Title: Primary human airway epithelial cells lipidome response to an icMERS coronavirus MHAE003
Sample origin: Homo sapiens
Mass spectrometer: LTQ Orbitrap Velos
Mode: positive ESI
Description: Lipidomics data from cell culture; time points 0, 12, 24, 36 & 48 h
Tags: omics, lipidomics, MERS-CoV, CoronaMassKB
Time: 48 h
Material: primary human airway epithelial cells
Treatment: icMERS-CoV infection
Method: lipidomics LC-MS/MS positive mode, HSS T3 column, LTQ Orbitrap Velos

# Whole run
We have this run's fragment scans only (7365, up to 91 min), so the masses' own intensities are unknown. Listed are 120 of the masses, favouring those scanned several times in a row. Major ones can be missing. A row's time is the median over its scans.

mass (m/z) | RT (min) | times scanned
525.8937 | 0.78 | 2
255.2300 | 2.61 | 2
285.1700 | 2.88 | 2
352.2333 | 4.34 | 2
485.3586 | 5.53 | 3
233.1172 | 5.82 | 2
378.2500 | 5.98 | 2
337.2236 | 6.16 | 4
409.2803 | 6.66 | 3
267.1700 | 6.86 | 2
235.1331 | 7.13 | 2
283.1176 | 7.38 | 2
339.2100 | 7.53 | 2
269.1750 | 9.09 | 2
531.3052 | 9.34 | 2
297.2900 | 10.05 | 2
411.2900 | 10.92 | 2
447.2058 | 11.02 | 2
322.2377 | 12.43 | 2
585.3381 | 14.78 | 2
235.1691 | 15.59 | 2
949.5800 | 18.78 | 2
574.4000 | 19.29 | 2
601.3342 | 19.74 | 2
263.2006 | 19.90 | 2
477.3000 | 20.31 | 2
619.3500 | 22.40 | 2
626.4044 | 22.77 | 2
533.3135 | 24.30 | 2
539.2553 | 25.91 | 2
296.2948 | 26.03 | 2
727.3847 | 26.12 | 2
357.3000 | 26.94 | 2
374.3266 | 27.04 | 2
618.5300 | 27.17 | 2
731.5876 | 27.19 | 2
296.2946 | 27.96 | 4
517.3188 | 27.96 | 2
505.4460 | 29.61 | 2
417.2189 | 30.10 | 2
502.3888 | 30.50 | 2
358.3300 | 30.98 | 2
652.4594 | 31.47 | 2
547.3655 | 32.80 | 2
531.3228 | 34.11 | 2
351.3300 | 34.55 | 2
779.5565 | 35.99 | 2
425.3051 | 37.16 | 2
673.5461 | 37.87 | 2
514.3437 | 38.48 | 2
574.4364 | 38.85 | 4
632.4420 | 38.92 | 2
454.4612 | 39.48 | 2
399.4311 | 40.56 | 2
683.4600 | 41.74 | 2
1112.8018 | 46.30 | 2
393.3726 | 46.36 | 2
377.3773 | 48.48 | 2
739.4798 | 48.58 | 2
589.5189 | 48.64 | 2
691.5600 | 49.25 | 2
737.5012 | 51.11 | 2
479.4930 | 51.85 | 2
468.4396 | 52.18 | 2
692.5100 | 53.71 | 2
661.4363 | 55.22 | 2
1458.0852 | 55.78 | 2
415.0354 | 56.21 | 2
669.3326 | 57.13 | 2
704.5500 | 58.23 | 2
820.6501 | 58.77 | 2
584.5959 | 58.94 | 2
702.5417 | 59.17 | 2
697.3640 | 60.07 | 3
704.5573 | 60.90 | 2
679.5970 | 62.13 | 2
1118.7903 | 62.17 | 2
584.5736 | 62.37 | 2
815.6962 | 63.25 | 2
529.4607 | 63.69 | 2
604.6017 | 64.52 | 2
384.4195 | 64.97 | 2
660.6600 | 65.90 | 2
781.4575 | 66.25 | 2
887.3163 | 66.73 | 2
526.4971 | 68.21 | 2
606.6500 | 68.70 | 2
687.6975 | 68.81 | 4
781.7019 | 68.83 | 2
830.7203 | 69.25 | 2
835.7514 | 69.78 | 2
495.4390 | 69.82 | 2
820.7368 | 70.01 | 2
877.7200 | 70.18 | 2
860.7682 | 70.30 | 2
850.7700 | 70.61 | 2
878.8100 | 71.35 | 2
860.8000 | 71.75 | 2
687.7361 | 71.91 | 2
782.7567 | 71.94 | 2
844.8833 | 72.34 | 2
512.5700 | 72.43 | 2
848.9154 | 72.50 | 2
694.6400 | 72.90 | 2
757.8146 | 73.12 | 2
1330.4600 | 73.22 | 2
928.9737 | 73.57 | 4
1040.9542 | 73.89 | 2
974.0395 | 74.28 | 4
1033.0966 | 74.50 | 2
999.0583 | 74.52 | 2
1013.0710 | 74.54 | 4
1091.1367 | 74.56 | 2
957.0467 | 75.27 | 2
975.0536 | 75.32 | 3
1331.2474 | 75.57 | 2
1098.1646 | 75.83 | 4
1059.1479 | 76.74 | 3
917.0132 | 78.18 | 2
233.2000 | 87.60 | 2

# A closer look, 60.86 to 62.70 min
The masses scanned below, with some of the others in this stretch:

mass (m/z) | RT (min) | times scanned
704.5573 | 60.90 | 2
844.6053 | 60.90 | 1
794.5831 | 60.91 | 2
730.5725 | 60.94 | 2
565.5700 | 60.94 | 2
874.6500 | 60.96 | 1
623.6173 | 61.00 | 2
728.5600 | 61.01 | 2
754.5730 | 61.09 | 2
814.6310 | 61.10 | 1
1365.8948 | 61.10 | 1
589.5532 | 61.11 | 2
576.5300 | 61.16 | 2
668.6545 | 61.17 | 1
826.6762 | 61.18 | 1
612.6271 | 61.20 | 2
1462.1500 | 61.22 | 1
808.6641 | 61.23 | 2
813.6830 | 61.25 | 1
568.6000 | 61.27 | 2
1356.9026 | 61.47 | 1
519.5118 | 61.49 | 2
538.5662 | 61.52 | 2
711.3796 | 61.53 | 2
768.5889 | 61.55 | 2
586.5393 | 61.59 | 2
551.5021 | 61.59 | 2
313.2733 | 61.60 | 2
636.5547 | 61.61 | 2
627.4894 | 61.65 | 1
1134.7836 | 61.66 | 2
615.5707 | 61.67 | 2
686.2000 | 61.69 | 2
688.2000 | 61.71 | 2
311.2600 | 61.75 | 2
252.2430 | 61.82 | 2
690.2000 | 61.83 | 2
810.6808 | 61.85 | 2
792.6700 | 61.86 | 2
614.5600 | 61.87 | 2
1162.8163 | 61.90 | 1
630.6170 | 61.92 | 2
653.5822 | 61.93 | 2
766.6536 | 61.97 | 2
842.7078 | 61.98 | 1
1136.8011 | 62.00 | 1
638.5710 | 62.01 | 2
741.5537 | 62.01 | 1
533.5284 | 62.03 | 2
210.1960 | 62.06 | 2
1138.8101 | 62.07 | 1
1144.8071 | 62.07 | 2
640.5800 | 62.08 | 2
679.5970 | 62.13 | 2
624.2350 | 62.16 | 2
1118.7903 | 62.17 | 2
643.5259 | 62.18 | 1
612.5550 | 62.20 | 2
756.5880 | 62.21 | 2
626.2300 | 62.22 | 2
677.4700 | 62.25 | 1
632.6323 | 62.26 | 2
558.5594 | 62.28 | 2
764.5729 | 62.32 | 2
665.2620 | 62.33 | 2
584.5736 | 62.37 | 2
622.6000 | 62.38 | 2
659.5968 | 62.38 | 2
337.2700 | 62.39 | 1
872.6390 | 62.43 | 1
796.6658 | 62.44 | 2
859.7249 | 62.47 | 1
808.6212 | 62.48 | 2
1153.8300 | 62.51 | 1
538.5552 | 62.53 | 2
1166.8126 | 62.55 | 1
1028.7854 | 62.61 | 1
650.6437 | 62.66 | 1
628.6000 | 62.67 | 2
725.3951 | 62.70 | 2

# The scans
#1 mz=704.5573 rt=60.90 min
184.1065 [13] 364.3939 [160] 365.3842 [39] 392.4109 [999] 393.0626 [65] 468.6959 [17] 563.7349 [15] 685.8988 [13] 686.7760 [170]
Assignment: Tentative composition C39H79NO7P+. This scan alone may not settle the call.

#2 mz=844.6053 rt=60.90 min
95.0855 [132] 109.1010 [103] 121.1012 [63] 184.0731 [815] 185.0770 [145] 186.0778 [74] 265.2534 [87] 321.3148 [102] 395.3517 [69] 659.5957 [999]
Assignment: phosphatidylserine; PS 40:2; C46H86NO10P; [M+H]+.
Peaks: 95.0855 = C7H11+ | 109.1010 = C8H13+ | 121.1012 = C9H13+ | 265.2534 = C18H33O+ | 321.3148 = C22H41O+ | 395.3517 = C25H47O3+ | 659.5957 = C43H79O4+

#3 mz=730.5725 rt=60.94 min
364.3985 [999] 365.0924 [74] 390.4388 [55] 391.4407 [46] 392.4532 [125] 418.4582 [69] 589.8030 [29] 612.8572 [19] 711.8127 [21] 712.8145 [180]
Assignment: Tentative composition C41H81NO7P+. This scan alone may not settle the call. Much of the strong signal is not assigned to this ion.

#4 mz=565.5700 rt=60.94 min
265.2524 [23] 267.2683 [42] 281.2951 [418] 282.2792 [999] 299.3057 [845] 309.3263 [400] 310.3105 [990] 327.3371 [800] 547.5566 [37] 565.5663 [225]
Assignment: [M+H]+ of C36H72N2O2; probably N-[2-(hexadecanoylamino)ethyl]octadecanamide, CCCCCCCCCCCCCCCCCC(=O)NCCNC(=O)CCCCCCCCCCCCCCC or a near isomer. Likely class: Fatty Acyls.
Peaks: 267.2683 = C18H35O+ | 281.2951 = C18H37N2+ | 282.2792 = C18H36NO+ | 299.3057 = C18H39N2O+ | 309.3263 = C20H41N2+ | 310.3105 = C20H40NO+ | 327.3371 = C20H43N2O+ | 565.5663 = C36H73N2O2+ (precursor)

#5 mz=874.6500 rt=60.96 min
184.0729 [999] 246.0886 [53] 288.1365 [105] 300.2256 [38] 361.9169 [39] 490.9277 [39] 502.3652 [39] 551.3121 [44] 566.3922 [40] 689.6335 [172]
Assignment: Ion C48H93NO10P+, likely [M+H]+ of C48H92NO10P; structure open. Likely class: Glycerophospholipids.
Peaks: 184.0729 = C5H15NO4P+ | 246.0886 = C10H17NO4P+

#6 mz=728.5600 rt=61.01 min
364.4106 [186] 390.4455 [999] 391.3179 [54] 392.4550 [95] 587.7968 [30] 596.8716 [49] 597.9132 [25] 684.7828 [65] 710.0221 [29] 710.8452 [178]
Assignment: Composition C41H79NO7P+; not identified further. This scan alone may not settle the call. Much of the strong signal is not assigned to this ion.

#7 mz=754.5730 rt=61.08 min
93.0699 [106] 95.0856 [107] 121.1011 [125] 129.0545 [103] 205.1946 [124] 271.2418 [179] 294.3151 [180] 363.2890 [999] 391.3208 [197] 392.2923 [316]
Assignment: Composition C43H81NO7P+; not identified further. Likely class: Glycerophospholipids.
Peaks: 93.0699 = C7H9+ | 95.0856 = C7H11+ | 121.1011 = C9H13+ | 129.0545 = C6H9O3+ | 205.1946 = C15H25+ | 271.2418 = C20H31+ | 294.3151 = C20H40N+ | 363.2890 = C23H39O3+ | 391.3208 = C25H43O3+

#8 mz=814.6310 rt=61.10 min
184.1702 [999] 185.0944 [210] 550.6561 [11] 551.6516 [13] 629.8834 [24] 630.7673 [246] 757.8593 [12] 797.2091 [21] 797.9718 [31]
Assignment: Tentatively the lipid PC 38:2 (C46H88NO8P, [M+H]+). This scan alone may not settle the call.
Peaks: 184.1702 = C11H22NO+ | 185.0944 = C6H18O4P+

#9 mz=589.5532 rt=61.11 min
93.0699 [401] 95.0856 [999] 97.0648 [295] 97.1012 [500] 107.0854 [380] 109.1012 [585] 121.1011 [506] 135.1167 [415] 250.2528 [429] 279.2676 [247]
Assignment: Ion C39H73O3+, likely [M+H]+ of C39H72O3; structure open.
Peaks: 93.0699 = C7H9+ | 95.0856 = C7H11+ | 97.0648 = C6H9O+ | 97.1012 = C7H13+ | 107.0854 = C8H11+ | 109.1012 = C8H13+ | 121.1011 = C9H13+ | 135.1167 = C10H15+ | 279.2676 = C19H35O+

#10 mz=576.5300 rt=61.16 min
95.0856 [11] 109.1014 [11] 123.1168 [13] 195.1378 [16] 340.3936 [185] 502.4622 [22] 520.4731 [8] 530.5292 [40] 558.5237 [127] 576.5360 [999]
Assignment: Ion C37H70NO3+, likely [M+H]+ of C37H69NO3; structure open.
Peaks: 95.0856 = C7H11+ | 109.1014 = C8H13+ | 123.1168 = C9H15+ | 195.1378 = C12H19O2+ | 340.3936 = C23H50N+ | 502.4622 = C33H60NO2+ | 520.4731 = C33H62NO3+ | 530.5292 = C36H68NO+ | 558.5237 = C37H68NO2+ | 576.5360 = C37H70NO3+ (precursor)

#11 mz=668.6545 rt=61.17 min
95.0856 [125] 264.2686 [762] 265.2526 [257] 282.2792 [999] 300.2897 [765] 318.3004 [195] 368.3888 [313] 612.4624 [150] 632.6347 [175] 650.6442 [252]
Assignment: Ion C42H86NO4+, likely [M+H]+ of C42H85NO4; structure open. Likely class: Sphingolipids.
Peaks: 95.0856 = C7H11+ | 264.2686 = C18H34N+ | 265.2526 = C18H33O+ | 282.2792 = C18H36NO+ | 300.2897 = C18H38NO2+ | 318.3004 = C18H40NO3+ | 368.3888 = C24H50NO+ | 632.6347 = C42H82NO2+ | 650.6442 = C42H84NO3+

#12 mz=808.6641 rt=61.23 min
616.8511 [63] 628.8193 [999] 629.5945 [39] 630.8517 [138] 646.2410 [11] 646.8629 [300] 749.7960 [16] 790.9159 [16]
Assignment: Composition C48H90NO8+; not identified further. This scan alone may not settle the call. Much of the strong signal is not assigned to this ion.

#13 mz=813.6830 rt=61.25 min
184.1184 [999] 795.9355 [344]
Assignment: Tentative composition C47H94N2O6P+. This scan alone may not settle the call. Much of the strong signal is not assigned to this ion.

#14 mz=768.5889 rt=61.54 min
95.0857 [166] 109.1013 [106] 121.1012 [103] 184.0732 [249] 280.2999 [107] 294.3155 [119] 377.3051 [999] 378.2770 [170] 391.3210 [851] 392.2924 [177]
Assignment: Composition C44H83NO7P+; not identified further. Likely class: Glycerophospholipids.
Peaks: 95.0857 = C7H11+ | 109.1013 = C8H13+ | 121.1012 = C9H13+ | 184.0732 = C5H15NO4P+ | 280.2999 = C19H38N+ | 294.3155 = C20H40N+ | 377.3051 = C24H41O3+ | 391.3210 = C25H43O3+

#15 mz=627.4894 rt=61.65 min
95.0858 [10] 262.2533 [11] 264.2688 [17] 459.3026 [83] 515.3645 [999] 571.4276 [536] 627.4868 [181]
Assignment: Ion C40H68O3P+, likely [M+H]+ of C40H67O3P; structure open. Likely class: Benzene and substituted derivatives.
Peaks: 459.3026 = C28H44O3P+ | 515.3645 = C32H52O3P+ | 571.4276 = C36H60O3P+ | 627.4868 = C40H68O3P+ (precursor)

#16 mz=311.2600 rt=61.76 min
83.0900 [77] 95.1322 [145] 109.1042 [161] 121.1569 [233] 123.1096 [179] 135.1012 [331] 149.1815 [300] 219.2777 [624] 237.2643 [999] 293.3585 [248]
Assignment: Composition C19H35O3+; not identified further. This scan alone may not settle the call. Much of the strong signal is not assigned to this ion.

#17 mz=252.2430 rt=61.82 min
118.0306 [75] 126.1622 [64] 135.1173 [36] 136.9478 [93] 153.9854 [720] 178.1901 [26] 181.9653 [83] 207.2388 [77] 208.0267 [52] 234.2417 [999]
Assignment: Composition C15H30N3+; not identified further. This scan alone may not settle the call. Much of the strong signal is not assigned to this ion.

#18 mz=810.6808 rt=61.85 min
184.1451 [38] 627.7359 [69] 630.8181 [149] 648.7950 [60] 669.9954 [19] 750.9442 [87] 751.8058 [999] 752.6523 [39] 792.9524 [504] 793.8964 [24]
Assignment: Tentative composition C48H92NO8+. Another ion of the same compound would help confirm this. Much of the strong signal is not assigned to this ion.

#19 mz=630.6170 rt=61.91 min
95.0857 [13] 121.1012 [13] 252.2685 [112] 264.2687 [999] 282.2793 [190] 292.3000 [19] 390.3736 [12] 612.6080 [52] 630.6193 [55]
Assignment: The fragments point to ceramide: Cer 18:1;O2/24:1, C42H81NO3, [M+H-H2O]+.
Peaks: 252.2685 = C17H34N+ | 264.2687 = C18H34N+ | 282.2793 = C18H36NO+ | 612.6080 = C42H78NO+ | 630.6193 = C42H80NO2+ (precursor)

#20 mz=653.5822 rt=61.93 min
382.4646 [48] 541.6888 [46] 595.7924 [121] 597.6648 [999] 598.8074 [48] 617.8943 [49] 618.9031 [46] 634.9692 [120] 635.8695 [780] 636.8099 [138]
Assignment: Reads as inorganic or metal-containing ion. This scan alone may not settle the call.

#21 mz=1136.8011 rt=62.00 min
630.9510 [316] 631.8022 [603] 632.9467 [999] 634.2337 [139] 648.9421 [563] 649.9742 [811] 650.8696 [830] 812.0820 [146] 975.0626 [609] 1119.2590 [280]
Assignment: Tentative composition C60H112NO18+. The selected precursor is its M+2 isotope peak.

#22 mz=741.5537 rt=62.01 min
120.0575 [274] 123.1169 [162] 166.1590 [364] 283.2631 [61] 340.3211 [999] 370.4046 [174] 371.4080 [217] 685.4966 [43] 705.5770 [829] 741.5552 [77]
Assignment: Precursor loses HCl to 705.5770. Fragments with one fitting formula: 166.1590 C11H20N+, 123.1169 C9H15+.

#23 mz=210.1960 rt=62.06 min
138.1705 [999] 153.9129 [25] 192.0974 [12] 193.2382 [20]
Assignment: Composition C12H24N3+; not identified further. This scan alone may not settle the call. Much of the strong signal is not assigned to this ion.

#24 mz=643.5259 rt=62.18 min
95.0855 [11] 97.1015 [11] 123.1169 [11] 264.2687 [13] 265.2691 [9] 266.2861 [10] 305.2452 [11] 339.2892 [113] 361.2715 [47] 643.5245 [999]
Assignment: Tentative composition C39H72NaO5+.
Peaks: 95.0855 = C7H11+ | 97.1015 = C7H13+ | 123.1169 = C9H15+ | 305.2452 = C18H34NaO2+ | 643.5245 = C39H72NaO5+ (precursor)

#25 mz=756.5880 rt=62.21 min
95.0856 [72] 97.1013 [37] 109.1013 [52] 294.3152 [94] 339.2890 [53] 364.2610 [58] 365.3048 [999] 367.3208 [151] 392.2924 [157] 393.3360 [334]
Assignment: Composition C43H83NO7P+; not identified further. Likely class: Glycerophospholipids.
Peaks: 95.0856 = C7H11+ | 109.1013 = C8H13+ | 294.3152 = C20H40N+ | 339.2890 = C21H39O3+ | 365.3048 = C23H41O3+ | 367.3208 = C23H43O3+ | 393.3360 = C25H45O3+

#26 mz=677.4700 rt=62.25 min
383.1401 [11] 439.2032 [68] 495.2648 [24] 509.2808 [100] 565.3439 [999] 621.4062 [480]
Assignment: Tentative composition C43H66O4P+.
Peaks: 439.2032 = C26H32O4P+ | 509.2808 = C31H42O4P+ | 565.3439 = C35H50O4P+ | 621.4062 = C39H58O4P+

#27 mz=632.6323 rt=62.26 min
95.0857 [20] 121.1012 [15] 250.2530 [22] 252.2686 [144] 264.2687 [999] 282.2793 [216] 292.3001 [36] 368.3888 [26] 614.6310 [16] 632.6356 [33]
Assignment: Lipid: Cer 18:1;O2/24:0 (C42H83NO3, [M+H-H2O]+).
Peaks: 252.2686 = C17H34N+ | 264.2687 = C18H34N+ | 282.2793 = C18H36NO+ | 632.6356 = C42H82NO2+ (precursor)

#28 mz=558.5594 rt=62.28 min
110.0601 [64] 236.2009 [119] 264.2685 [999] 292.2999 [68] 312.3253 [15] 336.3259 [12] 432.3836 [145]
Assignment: Ranked ion formulas (unconfirmed): C38H72NO+, score 0.81. Assuming C38H72NO+: assigned product ions: 292.2999 C20H38N+, 264.2685 C18H34N+, 236.2009 C15H26NO+, 110.0601 C6H8NO+.

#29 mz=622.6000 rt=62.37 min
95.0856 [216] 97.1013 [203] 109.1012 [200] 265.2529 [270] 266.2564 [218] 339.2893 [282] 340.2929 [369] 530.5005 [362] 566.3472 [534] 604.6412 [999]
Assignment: Fragments with one fitting formula: 109.1012 C8H13+, 97.1013 C7H13+, 95.0856 C7H11+.

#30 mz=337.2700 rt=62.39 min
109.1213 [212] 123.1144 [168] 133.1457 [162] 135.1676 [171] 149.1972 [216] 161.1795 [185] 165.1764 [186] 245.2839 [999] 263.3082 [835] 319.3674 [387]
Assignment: Fragments with one fitting formula: 133.1457 C5H17N4+.

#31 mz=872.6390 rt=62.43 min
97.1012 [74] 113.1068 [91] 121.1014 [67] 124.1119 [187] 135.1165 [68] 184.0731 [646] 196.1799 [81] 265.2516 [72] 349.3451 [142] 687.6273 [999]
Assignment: Fragments are those of a phosphatidylserine. Mass fits PS 42:2, C48H90NO10P, as [M+H]+.
Peaks: 97.1012 = C7H13+ | 121.1014 = C9H13+ | 124.1119 = C8H14N+ | 135.1165 = C10H15+ | 265.2516 = C18H33O+ | 349.3451 = C24H45O+ | 687.6273 = C45H83O4+

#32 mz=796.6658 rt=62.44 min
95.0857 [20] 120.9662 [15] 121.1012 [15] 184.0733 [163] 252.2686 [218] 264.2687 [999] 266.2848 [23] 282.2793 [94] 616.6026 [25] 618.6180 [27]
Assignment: [M+H]+ of HexCer 18:1;O2/23:1, C47H89NO8 (rule-based lipid annotation).
Peaks: 252.2686 = C17H34N+ | 264.2687 = C18H34N+ | 282.2793 = C18H36NO+

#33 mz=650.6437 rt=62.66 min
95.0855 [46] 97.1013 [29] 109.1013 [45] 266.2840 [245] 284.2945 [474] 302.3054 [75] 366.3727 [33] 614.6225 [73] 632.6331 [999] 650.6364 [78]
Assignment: Ion C42H84NO3+, likely [M+H]+ of C42H83NO3; structure open. Likely class: Sphingolipids.
Peaks: 95.0855 = C7H11+ | 109.1013 = C8H13+ | 266.2840 = C18H36N+ | 284.2945 = C18H38NO+ | 302.3054 = C18H40NO2+ | 614.6225 = C42H80NO+ | 632.6331 = C42H82NO2+

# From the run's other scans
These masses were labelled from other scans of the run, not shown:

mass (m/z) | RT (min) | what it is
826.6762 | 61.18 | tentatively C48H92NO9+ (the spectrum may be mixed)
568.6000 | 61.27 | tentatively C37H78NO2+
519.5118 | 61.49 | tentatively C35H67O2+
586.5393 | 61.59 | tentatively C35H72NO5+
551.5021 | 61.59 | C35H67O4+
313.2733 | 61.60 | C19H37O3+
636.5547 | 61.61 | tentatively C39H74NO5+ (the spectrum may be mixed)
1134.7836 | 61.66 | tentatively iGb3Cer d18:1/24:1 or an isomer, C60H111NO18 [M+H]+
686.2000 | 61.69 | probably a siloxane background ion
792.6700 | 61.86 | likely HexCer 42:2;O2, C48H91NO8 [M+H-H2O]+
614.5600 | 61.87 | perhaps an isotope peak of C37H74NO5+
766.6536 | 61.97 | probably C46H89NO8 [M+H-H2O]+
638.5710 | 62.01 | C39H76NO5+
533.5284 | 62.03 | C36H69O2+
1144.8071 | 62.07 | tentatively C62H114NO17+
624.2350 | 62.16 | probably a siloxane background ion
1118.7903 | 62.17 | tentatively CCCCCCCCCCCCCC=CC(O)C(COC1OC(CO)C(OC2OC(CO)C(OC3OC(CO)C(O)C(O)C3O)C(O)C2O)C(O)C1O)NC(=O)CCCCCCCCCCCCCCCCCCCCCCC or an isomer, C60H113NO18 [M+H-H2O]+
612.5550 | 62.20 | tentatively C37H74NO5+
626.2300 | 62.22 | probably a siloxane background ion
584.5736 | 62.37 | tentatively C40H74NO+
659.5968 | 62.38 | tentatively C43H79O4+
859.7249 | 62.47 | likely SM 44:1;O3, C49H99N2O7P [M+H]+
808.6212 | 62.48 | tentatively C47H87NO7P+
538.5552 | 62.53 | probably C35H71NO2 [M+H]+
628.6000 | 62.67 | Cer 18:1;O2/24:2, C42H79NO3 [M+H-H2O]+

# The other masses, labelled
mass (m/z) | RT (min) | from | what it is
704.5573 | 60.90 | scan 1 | tentatively C39H79NO7P+
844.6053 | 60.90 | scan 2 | PS 40:2, C46H86NO10P [M+H]+
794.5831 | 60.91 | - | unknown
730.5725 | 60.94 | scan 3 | tentatively C41H81NO7P+ (the spectrum may be mixed)
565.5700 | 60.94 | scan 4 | likely N-[2-(hexadecanoylamino)ethyl]octadecanamide or an isomer, C36H72N2O2 [M+H]+, usually a lab contaminant
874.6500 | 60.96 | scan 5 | probably C48H92NO10P [M+H]+
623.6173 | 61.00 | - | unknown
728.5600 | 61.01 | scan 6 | probably C41H79NO7P+ (the spectrum may be mixed)
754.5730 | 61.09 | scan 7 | C43H81NO7P+
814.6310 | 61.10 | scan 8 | tentatively PC 38:2, C46H88NO8P [M+H]+
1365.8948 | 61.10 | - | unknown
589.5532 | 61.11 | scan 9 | probably C39H72O3 [M+H]+
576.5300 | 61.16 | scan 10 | probably C37H69NO3 [M+H]+
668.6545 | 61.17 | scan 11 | probably C42H85NO4 [M+H]+
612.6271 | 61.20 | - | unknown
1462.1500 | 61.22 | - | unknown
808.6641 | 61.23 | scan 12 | probably C48H90NO8+ (the spectrum may be mixed)
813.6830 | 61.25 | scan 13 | tentatively C47H94N2O6P+ (the spectrum may be mixed)
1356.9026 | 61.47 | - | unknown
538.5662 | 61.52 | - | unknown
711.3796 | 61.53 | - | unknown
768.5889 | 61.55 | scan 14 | C44H83NO7P+
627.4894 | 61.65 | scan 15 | probably C40H67O3P [M+H]+
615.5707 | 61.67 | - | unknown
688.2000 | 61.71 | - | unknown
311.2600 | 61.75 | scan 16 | probably C19H35O3+ (the spectrum may be mixed)
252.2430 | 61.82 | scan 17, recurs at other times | probably C15H30N3+ (the spectrum may be mixed) (perhaps background, or a peak's tail)
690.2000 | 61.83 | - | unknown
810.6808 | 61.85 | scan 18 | tentatively C48H92NO8+ (the spectrum may be mixed)
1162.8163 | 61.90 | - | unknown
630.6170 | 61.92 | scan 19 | Cer 18:1;O2/24:1, C42H81NO3 [M+H-H2O]+
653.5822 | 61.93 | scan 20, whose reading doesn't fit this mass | unknown
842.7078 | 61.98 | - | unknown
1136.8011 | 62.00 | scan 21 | perhaps an isotope peak of C60H112NO18+
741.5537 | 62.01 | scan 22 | unknown
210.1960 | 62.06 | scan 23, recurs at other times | probably C12H24N3+ (the spectrum may be mixed) (perhaps background, or a peak's tail)
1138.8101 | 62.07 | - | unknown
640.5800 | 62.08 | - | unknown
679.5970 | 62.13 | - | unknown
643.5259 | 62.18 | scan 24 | tentatively C39H72NaO5+
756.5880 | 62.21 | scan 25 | C43H83NO7P+
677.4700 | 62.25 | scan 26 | tentatively C43H66O4P+
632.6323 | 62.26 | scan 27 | Cer 18:1;O2/24:0, C42H83NO3 [M+H-H2O]+
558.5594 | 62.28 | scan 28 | unknown
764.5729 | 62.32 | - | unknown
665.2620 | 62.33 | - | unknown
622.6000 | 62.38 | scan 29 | unknown
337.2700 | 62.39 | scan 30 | unknown
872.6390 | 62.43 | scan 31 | PS 42:2, C48H90NO10P [M+H]+
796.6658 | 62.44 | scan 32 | HexCer 18:1;O2/23:1, C47H89NO8 [M+H]+
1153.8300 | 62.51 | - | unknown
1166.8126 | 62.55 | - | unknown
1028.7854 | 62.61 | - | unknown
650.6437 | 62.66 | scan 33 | probably C42H83NO3 [M+H]+
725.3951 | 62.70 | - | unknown